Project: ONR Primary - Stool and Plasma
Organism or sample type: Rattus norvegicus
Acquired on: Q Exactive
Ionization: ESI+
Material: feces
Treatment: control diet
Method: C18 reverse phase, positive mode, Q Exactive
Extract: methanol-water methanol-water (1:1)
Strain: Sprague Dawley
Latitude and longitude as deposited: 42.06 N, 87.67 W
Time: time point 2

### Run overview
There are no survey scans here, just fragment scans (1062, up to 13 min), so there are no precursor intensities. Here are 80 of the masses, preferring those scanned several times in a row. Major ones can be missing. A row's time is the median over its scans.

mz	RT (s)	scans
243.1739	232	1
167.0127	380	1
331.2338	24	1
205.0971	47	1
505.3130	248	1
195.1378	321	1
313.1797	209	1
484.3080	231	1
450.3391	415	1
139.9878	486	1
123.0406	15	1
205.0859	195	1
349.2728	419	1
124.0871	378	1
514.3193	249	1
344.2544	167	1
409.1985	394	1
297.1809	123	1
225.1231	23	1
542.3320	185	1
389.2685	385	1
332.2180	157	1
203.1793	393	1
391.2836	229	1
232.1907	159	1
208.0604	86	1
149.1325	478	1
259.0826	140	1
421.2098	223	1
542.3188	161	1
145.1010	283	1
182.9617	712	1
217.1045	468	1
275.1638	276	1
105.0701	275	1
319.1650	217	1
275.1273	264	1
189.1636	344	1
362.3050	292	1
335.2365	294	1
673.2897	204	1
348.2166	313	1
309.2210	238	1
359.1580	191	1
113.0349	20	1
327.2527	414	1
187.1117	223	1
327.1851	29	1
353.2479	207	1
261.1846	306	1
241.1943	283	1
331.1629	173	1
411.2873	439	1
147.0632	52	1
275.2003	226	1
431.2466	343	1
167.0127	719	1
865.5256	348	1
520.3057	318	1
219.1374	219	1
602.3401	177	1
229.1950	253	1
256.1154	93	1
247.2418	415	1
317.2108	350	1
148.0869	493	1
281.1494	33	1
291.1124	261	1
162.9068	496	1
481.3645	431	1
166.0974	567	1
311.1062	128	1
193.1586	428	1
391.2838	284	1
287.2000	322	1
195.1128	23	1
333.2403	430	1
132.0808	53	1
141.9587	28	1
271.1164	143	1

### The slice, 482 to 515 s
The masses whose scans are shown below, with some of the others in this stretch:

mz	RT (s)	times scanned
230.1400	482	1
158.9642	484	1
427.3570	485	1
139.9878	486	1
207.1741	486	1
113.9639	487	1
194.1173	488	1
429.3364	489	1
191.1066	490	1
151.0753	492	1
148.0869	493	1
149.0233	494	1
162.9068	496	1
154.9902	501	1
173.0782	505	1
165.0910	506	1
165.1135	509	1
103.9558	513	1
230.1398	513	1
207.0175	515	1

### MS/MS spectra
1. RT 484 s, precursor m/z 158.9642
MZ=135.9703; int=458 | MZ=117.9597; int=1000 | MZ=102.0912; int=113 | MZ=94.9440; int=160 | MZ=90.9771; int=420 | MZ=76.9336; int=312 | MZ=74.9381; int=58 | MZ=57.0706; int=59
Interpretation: Likely salt cluster ion. Confidence 0.80.

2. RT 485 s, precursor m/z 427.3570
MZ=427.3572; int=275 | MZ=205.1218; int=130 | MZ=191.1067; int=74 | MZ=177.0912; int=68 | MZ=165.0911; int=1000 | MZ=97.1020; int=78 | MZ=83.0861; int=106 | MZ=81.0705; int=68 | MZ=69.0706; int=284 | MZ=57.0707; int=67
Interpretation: Ion C29H47O2+, likely [M+H]+ of C29H46O2; structure open. Confidence 0.84. Likely class: Prenol lipids.
Chance of each structure for C29H46O2 [M+H]+: CC(C)=CCCC(C)=CCCC(C)CCCC1(C)CCc2c(C)c(O)c(C)c(C)c2O1 0.49; something else 0.51
Assigned peaks: 57.0707 C4H9+; 69.0706 C5H9+; 81.0705 C6H9+; 83.0861 C6H11+; 97.1020 C7H13+; 165.0911 C10H13O2+; 177.0912 C11H13O2+; 191.1067 C12H15O2+; 205.1218 C13H17O2+; 427.3572 precursor

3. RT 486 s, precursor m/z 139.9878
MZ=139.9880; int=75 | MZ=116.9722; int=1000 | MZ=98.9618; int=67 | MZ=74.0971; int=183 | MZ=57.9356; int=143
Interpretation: Likely inorganic or metal-containing ion. Confidence 0.80.

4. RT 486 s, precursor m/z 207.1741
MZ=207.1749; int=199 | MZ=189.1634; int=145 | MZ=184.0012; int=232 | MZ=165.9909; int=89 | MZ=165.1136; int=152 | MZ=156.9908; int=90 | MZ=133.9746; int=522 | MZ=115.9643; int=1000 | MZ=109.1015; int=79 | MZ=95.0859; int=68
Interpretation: Ion C14H23O+, likely [M+H]+ of C14H22O; structure open. Much of the strong signal is not assigned to this ion.

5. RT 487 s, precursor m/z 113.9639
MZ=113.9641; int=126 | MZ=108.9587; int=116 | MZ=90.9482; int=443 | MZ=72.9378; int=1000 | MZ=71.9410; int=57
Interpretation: Reads as iron adduct ion (FeC2H4NO+). Confidence 0.97.

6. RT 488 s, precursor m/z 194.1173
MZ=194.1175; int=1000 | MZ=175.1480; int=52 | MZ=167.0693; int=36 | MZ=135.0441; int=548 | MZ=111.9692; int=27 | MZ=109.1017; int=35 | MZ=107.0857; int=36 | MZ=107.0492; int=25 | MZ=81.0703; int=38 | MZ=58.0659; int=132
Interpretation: Tentatively (4-carboxyphenyl)methyl-trimethylazanium, C[N+](C)(C)Cc1ccc(C(=O)O)cc1 (C11H16NO2, [M]+). Confidence 0.55.
Chance of each structure for C11H16NO2 [M]+: (4-carboxyphenyl)methyl-trimethylazanium, C[N+](C)(C)Cc1ccc(C(=O)O)cc1 0.55; (3-carboxyphenyl)methyl-trimethylazanium, C[N+](C)(C)Cc1cccc(C(=O)O)c1 0.06; something else 0.39
Assigned peaks: 58.0659 C3H8N+ (loss of C8H8O2); 81.0703 C6H9+ (loss of C5H7NO2); 107.0492 C7H7O+ (loss of C4H9NO); 107.0857 C8H11+ (loss of C3H5NO2); 109.1017 C8H13+ (loss of C3H3NO2); 135.0441 C8H7O2+ (loss of C3H9N); 194.1175 precursor

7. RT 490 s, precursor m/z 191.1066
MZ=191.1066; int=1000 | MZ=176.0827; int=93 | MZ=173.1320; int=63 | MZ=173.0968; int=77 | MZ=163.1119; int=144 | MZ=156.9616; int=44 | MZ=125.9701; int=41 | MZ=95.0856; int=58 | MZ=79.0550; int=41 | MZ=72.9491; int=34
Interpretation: Ion C12H15O2+, likely [M+H]+ of C12H14O2; structure open. Confidence 0.85.
Chance of each structure for C12H14O2 [M+H]+: Precocene I, COc1ccc2c(c1)OC(C)(C)C=C2 0.42; tricyclo[5.2.1.02,6]dec-3-ene-8,9-dicarbaldehyde, O=CC1C(C=O)C2CC1C1C=CCC12 0.05; 2,2,3,5-tetramethyl-1-benzofuran-4-one, CC1=CC=C2OC(C)(C)C(C)=C2C1=O 0.04; something else 0.49
Assigned peaks: 79.0550 C6H7+ (loss of C6H8O2); 95.0856 C7H11+ (loss of C5H4O2); 163.1119 C11H15O+ (loss of CO); 173.0968 C12H13O+ (loss of H2O); 176.0827 C11H12O2+•; 191.1066 precursor

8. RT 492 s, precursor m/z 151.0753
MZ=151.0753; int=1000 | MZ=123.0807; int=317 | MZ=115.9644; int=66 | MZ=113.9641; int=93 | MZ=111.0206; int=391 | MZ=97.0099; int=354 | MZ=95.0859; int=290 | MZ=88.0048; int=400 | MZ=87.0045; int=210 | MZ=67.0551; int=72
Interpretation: Composition C9H11O2+; not identified further. A better scan would help confirm this.

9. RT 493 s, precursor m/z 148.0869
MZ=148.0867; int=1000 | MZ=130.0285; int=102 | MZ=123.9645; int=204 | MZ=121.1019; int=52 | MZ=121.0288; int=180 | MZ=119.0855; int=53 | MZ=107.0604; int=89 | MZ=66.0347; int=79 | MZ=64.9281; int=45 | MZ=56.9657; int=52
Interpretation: Ion formula probably C8H10N3+.

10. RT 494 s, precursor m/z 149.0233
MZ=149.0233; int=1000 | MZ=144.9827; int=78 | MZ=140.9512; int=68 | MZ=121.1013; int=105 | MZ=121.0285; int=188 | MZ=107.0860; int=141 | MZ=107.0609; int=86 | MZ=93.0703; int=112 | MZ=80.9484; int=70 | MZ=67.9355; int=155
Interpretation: Ion formula probably C8H5O3+.

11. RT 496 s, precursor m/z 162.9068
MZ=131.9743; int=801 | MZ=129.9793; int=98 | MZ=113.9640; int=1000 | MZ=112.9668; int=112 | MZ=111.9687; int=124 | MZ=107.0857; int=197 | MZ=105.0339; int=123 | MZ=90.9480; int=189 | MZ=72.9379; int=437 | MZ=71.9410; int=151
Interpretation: Likely inorganic or metal-containing ion. Confidence 0.80.

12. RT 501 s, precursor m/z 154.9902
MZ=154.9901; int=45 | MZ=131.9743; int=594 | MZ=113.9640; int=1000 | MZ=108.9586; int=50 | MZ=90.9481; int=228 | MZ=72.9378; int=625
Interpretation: Likely inorganic or metal-containing ion. Confidence 0.80.

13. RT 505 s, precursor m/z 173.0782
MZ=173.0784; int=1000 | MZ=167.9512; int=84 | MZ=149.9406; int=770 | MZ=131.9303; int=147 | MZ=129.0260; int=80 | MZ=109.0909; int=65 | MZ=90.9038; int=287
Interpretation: Ion formula probably C6H14NaO4+.

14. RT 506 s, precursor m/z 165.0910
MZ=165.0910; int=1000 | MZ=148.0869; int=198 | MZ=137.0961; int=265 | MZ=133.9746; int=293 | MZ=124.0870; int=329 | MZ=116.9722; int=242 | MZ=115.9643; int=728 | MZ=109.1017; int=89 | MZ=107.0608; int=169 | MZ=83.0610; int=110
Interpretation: Ion formula probably C10H13O2+.

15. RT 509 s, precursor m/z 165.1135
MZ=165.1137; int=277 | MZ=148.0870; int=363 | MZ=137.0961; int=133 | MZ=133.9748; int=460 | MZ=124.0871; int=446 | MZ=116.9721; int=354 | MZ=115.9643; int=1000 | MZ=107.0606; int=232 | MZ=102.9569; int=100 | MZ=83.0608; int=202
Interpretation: Ion formula probably C8H13N4+.

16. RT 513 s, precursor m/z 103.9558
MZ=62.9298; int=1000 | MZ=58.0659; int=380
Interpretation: Likely inorganic or metal-containing ion. A better scan would help confirm this. Confidence 0.77.

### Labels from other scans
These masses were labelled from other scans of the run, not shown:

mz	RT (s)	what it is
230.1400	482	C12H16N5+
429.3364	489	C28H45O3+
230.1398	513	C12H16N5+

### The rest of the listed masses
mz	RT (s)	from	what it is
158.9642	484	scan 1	probably a salt cluster ion
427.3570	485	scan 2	probably C29H46O2 [M+H]+
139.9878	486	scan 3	probably an inorganic or metal-containing ion
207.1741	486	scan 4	probably C14H22O [M+H]+ (the spectrum may be mixed)
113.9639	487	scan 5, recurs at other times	probably an iron adduct ion (perhaps background, or a peak's tail)
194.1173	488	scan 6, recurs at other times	tentatively (4-carboxyphenyl)methyl-trimethylazanium, C11H16NO2 [M]+, usually a lab contaminant (perhaps background, or a peak's tail)
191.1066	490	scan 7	probably C12H14O2 [M+H]+
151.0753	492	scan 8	probably C9H11O2+
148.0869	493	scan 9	tentatively C8H10N3+
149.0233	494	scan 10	tentatively C8H5O3+
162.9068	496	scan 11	probably an inorganic or metal-containing ion
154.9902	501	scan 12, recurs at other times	probably an inorganic or metal-containing ion (perhaps background, or a peak's tail)
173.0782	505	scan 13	tentatively C6H14NaO4+
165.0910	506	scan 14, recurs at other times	tentatively C10H13O2+ (perhaps background, or a peak's tail)
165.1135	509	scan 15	tentatively C8H13N4+
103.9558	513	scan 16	probably an inorganic or metal-containing ion
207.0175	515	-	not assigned